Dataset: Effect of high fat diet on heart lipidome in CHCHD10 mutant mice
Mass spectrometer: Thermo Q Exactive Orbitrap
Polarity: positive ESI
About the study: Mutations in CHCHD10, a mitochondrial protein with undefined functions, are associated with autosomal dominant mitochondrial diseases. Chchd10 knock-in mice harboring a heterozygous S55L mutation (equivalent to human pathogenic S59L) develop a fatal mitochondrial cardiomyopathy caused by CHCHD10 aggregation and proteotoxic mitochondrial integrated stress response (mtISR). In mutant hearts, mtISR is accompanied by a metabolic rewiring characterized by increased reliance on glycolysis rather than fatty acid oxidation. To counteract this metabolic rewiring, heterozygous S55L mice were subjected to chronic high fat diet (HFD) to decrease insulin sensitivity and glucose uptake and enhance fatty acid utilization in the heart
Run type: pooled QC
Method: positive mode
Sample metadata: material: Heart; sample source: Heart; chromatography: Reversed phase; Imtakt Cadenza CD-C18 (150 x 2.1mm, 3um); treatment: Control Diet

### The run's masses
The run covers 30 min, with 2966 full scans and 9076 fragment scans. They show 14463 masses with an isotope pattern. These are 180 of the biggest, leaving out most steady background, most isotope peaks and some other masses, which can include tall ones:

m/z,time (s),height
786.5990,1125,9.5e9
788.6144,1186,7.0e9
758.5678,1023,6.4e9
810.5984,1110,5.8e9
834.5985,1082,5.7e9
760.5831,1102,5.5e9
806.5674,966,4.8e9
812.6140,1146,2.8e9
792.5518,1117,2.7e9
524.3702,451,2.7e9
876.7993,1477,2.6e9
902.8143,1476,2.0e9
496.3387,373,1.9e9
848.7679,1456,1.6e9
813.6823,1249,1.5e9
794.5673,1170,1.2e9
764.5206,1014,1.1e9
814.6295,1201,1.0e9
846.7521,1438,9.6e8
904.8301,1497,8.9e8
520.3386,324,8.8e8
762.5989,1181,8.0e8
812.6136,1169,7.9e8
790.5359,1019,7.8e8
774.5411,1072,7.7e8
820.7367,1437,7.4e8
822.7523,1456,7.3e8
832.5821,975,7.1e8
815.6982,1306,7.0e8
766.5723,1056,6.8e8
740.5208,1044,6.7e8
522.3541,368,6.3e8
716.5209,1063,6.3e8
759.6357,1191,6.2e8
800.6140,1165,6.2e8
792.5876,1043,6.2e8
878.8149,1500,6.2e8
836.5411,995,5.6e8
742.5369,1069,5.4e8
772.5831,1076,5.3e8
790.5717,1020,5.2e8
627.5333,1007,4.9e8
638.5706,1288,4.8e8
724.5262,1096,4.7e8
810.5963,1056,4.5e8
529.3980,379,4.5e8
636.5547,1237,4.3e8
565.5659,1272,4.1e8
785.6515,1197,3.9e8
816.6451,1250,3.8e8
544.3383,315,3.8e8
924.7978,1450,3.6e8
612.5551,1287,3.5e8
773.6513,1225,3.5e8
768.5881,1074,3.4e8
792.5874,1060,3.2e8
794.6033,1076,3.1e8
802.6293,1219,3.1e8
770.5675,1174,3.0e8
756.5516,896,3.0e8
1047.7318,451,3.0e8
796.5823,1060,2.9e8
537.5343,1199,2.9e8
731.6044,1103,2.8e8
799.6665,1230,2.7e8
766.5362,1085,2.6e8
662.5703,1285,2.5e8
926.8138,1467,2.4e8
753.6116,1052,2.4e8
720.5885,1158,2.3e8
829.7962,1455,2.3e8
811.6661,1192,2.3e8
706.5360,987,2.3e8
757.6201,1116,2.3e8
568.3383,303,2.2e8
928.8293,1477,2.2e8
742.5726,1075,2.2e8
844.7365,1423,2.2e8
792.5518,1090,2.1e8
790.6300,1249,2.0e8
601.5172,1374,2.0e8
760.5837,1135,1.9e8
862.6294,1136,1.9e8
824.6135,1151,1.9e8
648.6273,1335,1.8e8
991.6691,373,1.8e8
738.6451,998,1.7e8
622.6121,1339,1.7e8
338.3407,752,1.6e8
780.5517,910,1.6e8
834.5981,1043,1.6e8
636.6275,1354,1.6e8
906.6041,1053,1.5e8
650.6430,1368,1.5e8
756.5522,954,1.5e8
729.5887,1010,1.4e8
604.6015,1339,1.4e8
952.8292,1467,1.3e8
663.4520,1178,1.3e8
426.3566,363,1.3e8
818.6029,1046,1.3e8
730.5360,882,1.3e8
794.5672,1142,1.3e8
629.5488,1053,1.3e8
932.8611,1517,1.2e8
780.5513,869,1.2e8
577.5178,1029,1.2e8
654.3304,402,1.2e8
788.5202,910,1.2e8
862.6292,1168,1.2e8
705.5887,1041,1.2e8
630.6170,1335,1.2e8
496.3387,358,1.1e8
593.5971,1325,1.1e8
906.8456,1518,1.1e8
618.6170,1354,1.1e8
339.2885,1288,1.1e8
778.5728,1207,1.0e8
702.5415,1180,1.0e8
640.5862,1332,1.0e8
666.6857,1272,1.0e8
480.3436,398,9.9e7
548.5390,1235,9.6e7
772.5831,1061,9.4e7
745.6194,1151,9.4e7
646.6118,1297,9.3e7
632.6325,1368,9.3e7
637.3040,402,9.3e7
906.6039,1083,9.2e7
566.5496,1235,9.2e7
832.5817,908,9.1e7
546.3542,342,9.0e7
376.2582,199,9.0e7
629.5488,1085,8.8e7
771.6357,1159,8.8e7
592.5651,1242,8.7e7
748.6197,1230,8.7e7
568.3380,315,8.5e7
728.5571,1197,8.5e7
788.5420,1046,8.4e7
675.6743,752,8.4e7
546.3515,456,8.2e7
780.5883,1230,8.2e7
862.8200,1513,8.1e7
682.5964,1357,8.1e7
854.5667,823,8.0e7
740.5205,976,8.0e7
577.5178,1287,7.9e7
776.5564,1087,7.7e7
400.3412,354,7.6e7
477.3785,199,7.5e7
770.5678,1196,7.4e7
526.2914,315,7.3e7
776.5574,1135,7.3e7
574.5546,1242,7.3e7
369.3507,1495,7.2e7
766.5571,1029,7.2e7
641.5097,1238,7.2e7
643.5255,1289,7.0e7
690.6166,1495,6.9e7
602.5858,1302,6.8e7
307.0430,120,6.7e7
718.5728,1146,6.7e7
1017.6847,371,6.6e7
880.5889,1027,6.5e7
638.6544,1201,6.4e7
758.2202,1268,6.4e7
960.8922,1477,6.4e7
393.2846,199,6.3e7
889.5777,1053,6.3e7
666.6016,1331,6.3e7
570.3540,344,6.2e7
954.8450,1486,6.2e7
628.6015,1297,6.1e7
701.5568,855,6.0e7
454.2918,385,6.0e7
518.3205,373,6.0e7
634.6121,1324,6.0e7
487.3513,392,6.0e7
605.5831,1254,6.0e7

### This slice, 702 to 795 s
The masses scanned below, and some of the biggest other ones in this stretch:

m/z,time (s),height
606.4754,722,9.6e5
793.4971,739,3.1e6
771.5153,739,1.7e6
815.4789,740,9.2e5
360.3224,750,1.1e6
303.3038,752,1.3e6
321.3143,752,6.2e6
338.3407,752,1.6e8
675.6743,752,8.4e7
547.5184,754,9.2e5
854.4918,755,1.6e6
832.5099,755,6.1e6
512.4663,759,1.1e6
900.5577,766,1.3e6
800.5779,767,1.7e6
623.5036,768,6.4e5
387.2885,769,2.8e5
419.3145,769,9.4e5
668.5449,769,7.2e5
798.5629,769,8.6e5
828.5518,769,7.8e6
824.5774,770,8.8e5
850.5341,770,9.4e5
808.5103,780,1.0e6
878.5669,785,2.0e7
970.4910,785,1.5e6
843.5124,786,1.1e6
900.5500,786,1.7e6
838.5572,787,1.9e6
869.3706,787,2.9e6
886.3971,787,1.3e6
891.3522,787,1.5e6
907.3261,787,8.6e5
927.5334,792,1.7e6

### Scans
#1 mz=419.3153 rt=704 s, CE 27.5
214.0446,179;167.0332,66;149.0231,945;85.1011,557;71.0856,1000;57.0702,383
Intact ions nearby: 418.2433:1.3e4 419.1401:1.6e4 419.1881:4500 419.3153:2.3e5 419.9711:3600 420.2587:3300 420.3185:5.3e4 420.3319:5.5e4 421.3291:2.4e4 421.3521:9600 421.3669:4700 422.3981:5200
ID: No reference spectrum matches. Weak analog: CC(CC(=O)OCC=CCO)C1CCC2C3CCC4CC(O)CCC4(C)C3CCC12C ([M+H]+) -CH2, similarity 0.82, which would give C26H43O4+. Ranked ion formulas (unconfirmed): C26H43O4+ 0.85. If right, neutral C26H42O4, [M+H]+. If C26H43O4+: peaks explained: 167.0332 C8H7O4+, 149.0231 C8H5O3+, 85.1011 C6H13+, 71.0856 C5H11+, 57.0702 C4H9+.

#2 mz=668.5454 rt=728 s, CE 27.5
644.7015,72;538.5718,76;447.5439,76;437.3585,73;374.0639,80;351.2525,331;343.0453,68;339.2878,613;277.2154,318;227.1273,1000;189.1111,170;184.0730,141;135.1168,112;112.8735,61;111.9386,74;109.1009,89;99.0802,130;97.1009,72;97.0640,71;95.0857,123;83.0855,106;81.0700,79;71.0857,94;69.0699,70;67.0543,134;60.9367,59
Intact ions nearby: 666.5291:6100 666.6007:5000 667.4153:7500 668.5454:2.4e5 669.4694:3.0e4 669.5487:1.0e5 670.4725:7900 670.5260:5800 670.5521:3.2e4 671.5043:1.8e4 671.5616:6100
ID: Tentative composition C39H74NO7+.
Peak assignments:
  m/z 351.2525 C21H35O4+
  m/z 339.2878 C21H39O3+
  m/z 277.2154 C18H29O2+
  m/z 227.1273 C12H19O4+
  m/z 189.1111 C9H17O4+
  m/z 135.1168 C10H15+
  m/z 109.1009 C8H13+
  m/z 99.0802 C6H11O+
  m/z 97.1009 C7H13+
  m/z 97.0640 C6H9O+
  m/z 95.0857 C7H11+
  m/z 83.0855 C6H11+
  m/z 81.0700 C6H9+
  m/z 71.0857 C5H11+
  m/z 69.0699 C5H9+
  m/z 67.0543 C5H7+

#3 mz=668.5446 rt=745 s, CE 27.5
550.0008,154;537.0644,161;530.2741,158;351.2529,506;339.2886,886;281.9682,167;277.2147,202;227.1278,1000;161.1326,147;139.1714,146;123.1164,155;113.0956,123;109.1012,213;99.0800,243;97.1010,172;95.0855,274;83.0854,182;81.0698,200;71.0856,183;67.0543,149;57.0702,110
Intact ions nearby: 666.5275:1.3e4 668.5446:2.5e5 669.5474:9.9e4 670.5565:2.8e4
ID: Tentative composition C39H74NO7+.
Peak assignments:
  m/z 351.2529 C21H35O4+
  m/z 339.2886 C21H39O3+
  m/z 227.1278 C12H19O4+
  m/z 161.1326 C12H17+
  m/z 123.1164 C9H15+
  m/z 113.0956 C7H13O+
  m/z 109.1012 C8H13+
  m/z 99.0800 C6H11O+
  m/z 97.1010 C7H13+
  m/z 95.0855 C7H11+
  m/z 83.0854 C6H11+
  m/z 81.0698 C6H9+
  m/z 71.0856 C5H11+
  m/z 67.0543 C5H7+
  m/z 57.0702 C4H9+

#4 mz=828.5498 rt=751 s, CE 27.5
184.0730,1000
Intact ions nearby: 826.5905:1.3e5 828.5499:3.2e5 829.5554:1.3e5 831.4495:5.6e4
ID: Probably PC 40:9, C48H78NO8P, as [M+H]+.

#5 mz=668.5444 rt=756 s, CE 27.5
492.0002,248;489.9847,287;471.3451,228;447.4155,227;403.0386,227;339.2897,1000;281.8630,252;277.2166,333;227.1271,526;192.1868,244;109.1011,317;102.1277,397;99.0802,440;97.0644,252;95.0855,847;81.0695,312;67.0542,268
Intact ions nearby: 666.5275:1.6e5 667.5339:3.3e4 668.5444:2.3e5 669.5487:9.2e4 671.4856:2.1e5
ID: Tentative composition C39H74NO7+.
Peak assignments:
  m/z 339.2897 C21H39O3+
  m/z 277.2166 C18H29O2+
  m/z 227.1271 C12H19O4+
  m/z 109.1011 C8H13+
  m/z 102.1277 C6H16N+
  m/z 99.0802 C6H11O+
  m/z 97.0644 C6H9O+
  m/z 95.0855 C7H11+
  m/z 81.0695 C6H9+
  m/z 67.0542 C5H7+
Possible structures for C39H70O7 [M+NH4]+ (probability):
  calamistrin B, CCCCCCCCCCCCC(O)C1CCC(C(CC(O)CCCCCCCCCCCCC2=CC(C)OC2=O)OC(C)=O)O1: 0.19
  none of these: 0.81

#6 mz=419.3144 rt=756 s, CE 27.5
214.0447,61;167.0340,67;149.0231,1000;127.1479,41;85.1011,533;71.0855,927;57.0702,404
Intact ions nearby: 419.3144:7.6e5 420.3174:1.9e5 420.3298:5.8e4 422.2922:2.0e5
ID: Level 4: C26H42O4 | [M+H]+.
Peak assignments:
  m/z 167.0340 C8H7O4+
  m/z 149.0231 C8H5O3+
  m/z 127.1479 C9H19+
  m/z 85.1011 C6H13+
  m/z 71.0855 C5H11+
  m/z 57.0702 C4H9+

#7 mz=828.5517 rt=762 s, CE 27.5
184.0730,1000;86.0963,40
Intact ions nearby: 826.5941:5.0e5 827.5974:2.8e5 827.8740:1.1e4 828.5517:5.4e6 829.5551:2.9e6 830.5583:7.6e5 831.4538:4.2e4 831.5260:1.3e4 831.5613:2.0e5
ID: C48H79NO8P+; most likely C48H78NO8P as [M+H]+. No structure assigned. Likely class: Glycerophospholipids.
Peak assignments:
  m/z 86.0963 C5H12N+

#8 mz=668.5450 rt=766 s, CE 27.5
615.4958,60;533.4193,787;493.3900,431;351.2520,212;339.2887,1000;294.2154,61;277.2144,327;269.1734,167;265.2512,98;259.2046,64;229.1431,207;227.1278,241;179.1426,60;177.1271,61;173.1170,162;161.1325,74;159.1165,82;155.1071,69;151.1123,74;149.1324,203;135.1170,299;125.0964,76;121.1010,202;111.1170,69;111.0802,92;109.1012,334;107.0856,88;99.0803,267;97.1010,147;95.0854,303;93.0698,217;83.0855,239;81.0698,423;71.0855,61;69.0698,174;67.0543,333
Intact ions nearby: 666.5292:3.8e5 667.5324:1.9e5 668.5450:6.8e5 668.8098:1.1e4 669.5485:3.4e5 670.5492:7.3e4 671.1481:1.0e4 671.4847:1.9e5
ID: Tentative composition C39H74NO7+.
Peak assignments:
  m/z 615.4958 C39H67O5+ loss of 2 H2O + NH3
  m/z 351.2520 C21H35O4+
  m/z 339.2887 C21H39O3+
  m/z 269.1734 C15H25O4+
  m/z 265.2512 C18H33O+
  m/z 259.2046 C18H27O+
  m/z 229.1431 C12H21O4+
  m/z 227.1278 C12H19O4+
  m/z 179.1426 C12H19O+
  m/z 177.1271 C12H17O+
  m/z 173.1170 C9H17O3+
  m/z 161.1325 C12H17+
  m/z 159.1165 C12H15+
  m/z 155.1071 C9H15O2+
  m/z 151.1123 C10H15O+
  m/z 149.1324 C11H17+
  m/z 135.1170 C10H15+
  m/z 125.0964 C8H13O+
  m/z 121.1010 C9H13+
  m/z 111.1170 C8H15+
  m/z 111.0802 C7H11O+
  m/z 109.1012 C8H13+
  m/z 107.0856 C8H11+
  m/z 99.0803 C6H11O+
  m/z 97.1010 C7H13+
  m/z 95.0854 C7H11+
  m/z 93.0698 C7H9+
  m/z 83.0855 C6H11+
  m/z 81.0698 C6H9+
  m/z 71.0855 C5H11+
  m/z 69.0698 C5H9+
  m/z 67.0543 C5H7+

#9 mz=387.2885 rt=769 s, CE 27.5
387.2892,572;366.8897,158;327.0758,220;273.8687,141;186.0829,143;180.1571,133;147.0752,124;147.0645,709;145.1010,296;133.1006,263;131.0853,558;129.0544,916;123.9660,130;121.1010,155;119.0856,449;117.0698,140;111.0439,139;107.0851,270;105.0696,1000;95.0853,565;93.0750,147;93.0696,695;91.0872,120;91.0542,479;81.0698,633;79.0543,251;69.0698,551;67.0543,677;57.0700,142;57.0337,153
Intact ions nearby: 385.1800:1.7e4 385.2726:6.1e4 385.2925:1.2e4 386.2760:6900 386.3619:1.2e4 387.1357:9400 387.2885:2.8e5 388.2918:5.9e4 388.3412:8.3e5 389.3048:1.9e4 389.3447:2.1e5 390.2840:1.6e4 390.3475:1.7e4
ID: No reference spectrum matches. No confident formula. Small ions: 145.1010 C11H13+, 133.1006 C10H13+, 131.0853 C10H11+, 129.0544 C6H9O3+, 121.1010 C9H13+, 119.0856 C9H11+, 117.0698 C9H9+, 111.0439 C6H7O2+, 107.0851 C8H11+, 105.0696 C8H9+, 95.0853 C7H11+, 93.0696 C7H9+, 91.0542 C7H7+, 81.0698 C6H9+, 79.0543 C6H7+, 69.0698 C5H9+, 67.0543 C5H7+, 57.0700 C4H9+, 57.0337 C3H5O+. Possible markers: 91.0542 (benzyl or tropylium).

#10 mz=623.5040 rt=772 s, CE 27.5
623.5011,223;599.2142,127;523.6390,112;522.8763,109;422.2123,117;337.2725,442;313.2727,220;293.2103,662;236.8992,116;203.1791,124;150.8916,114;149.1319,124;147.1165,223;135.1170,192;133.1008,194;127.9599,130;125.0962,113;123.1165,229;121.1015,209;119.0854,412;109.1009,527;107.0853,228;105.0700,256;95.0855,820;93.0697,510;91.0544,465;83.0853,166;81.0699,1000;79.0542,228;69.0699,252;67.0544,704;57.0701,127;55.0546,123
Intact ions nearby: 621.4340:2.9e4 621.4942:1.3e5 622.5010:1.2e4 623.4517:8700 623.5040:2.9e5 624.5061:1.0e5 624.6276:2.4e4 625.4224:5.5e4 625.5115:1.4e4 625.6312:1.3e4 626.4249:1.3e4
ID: Tentative composition C41H67O4+.
Peak assignments:
  m/z 623.5011 precursor
  m/z 337.2725 C21H37O3+
  m/z 313.2727 C19H37O3+
  m/z 293.2103 C18H29O3+
  m/z 203.1791 C15H23+
  m/z 149.1319 C11H17+
  m/z 147.1165 C11H15+
  m/z 135.1170 C10H15+
  m/z 133.1008 C10H13+
  m/z 125.0962 C8H13O+
  m/z 123.1165 C9H15+
  m/z 121.1015 C9H13+
  m/z 119.0854 C9H11+
  m/z 109.1009 C8H13+
  m/z 107.0853 C8H11+
  m/z 105.0700 C8H9+
  m/z 95.0855 C7H11+
  m/z 93.0697 C7H9+
  m/z 91.0544 C7H7+
  m/z 83.0853 C6H11+
  m/z 81.0699 C6H9+
  m/z 79.0542 C6H7+
  m/z 69.0699 C5H9+
  m/z 67.0544 C5H7+
  m/z 57.0701 C4H9+
  m/z 55.0546 C4H7+

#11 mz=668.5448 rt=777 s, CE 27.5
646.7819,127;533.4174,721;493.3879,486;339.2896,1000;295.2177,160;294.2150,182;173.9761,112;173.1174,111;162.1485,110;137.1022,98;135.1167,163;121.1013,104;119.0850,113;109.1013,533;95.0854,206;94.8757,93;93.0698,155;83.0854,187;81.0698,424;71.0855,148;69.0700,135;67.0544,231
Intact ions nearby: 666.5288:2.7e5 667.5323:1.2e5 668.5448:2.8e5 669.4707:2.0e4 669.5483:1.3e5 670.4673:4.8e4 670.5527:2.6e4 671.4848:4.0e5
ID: Tentative composition C39H74NO7+.
Peak assignments:
  m/z 493.3879 C30H53O5+ loss of C9H21NO2
  m/z 339.2896 C21H39O3+
  m/z 173.1174 C9H17O3+
  m/z 162.1485 C8H20NO2+
  m/z 135.1167 C10H15+
  m/z 121.1013 C9H13+
  m/z 119.0850 C9H11+
  m/z 109.1013 C8H13+
  m/z 95.0854 C7H11+
  m/z 93.0698 C7H9+
  m/z 83.0854 C6H11+
  m/z 81.0698 C6H9+
  m/z 71.0855 C5H11+
  m/z 69.0700 C5H9+
  m/z 67.0544 C5H7+

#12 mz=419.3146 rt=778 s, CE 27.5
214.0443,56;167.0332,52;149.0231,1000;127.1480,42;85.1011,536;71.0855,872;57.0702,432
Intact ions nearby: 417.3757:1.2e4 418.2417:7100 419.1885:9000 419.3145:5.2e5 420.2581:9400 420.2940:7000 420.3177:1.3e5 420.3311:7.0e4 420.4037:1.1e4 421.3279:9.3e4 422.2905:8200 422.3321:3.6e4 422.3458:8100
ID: Level 4: C26H42O4 | [M+H]+.
Peak assignments:
  m/z 167.0332 C8H7O4+
  m/z 149.0231 C8H5O3+
  m/z 127.1480 C9H19+
  m/z 85.1011 C6H13+
  m/z 71.0855 C5H11+
  m/z 57.0702 C4H9+

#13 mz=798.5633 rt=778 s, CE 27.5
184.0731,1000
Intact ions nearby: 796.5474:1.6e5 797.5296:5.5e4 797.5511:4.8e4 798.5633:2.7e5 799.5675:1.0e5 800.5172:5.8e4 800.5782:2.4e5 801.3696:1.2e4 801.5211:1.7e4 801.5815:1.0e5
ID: C44H81NO9P+; most likely C44H80NO9P as [M+H]+. No structure assigned. Likely class: Glycerophospholipids.

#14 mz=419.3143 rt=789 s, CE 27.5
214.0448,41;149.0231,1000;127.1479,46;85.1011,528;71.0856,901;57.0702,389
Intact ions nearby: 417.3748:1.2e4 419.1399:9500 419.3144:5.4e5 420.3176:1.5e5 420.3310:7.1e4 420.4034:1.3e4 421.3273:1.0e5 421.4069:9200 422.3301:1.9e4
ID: Level 4: C26H42O4 | [M+H]+.
Peak assignments:
  m/z 149.0231 C8H5O3+
  m/z 127.1479 C9H19+
  m/z 85.1011 C6H13+
  m/z 71.0856 C5H11+
  m/z 57.0702 C4H9+

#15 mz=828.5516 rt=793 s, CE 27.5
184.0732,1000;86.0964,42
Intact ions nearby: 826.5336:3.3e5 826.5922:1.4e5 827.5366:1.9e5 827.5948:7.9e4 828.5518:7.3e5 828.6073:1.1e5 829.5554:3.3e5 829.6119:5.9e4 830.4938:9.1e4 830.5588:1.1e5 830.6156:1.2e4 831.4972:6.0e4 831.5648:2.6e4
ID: C48H79NO8P+; most likely C48H78NO8P as [M+H]+. No structure assigned. Likely class: Glycerophospholipids.
Peak assignments:
  m/z 86.0964 C5H12N+

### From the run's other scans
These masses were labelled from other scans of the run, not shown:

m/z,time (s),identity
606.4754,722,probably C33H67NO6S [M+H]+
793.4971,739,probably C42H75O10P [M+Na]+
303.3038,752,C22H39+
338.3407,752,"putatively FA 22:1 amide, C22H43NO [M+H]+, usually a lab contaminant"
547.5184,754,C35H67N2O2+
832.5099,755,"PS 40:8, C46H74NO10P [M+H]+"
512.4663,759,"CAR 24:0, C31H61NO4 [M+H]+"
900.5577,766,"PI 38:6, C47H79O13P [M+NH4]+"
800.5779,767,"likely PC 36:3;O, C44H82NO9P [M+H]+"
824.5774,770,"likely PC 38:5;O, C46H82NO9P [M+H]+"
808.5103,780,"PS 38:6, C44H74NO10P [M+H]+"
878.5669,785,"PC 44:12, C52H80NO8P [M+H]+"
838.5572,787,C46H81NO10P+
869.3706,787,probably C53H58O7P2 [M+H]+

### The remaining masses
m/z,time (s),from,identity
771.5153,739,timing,probably [M+H]+ of the molecule that gives 793.4971 (C42H75O10P)
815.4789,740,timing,probably [M+2Na-H]+ of the molecule that gives 793.4971 (C42H75O10P)
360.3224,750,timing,"probably [M+Na]+ of the molecule that gives 338.3407 (putatively FA 22:1 amide), usually a lab contaminant"
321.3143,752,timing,"probably [M+H-NH3]+ of the molecule that gives 338.3407 (putatively FA 22:1 amide), usually a lab contaminant"
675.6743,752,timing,"probably [2M+H]+ of the molecule that gives 338.3407 (putatively FA 22:1 amide), usually a lab contaminant"
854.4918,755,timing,probably [M+Na]+ of the molecule that gives 832.5099 (PS 40:8)
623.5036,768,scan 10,tentatively C41H67O4+
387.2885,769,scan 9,unknown
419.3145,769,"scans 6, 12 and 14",probably C26H42O4 [M+H]+
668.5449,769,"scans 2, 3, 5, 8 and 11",tentatively C39H74NO7+
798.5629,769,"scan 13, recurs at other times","probably C44H80NO9P [M+H]+ (perhaps background, or a peak's tail)"
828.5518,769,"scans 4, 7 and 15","likely PC 40:9, C48H78NO8P [M+H]+"
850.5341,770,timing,probably [M+Na]+ of the molecule that gives 828.5518 (likely PC 40:9)
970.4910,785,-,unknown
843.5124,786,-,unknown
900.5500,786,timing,probably [M+Na]+ of the molecule that gives 878.5669 (PC 44:12)
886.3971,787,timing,probably [M+NH4]+ of the molecule that gives 869.3706 (C53H58O7P2)
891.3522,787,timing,probably [M+Na]+ of the molecule that gives 869.3706 (C53H58O7P2)
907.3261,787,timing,probably [M+K]+ of the molecule that gives 869.3706 (C53H58O7P2)
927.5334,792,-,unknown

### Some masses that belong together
- At 739 s, 3 masses probably come from one molecule, C42H75O10P: 793.4971 [M+Na]+, 771.5153 [M+H]+ and 815.4789 [M+2Na-H]+.
- At 752 s, 4 masses probably come from one molecule, putatively FA 22:1 amide (C22H43NO), usually a lab contaminant: 338.3407 [M+H]+, 360.3224 [M+Na]+, 675.6743 [2M+H]+ and 321.3143 [M+H-NH3]+.
- At 755 s, 2 masses probably come from one molecule, PS 40:8 (C46H74NO10P): 832.5099 [M+H]+ and 854.4918 [M+Na]+.
- At 769 s, 2 masses probably come from one molecule, likely PC 40:9 (C48H78NO8P): 828.5518 [M+H]+ and 850.5341 [M+Na]+.
- At 785 s, 2 masses probably come from one molecule, PC 44:12 (C52H80NO8P): 878.5669 [M+H]+ and 900.5500 [M+Na]+.
- At 787 s, 4 masses probably come from one molecule, C53H58O7P2: 869.3706 [M+H]+, 891.3522 [M+Na]+, 886.3971 [M+NH4]+ and 907.3261 [M+K]+.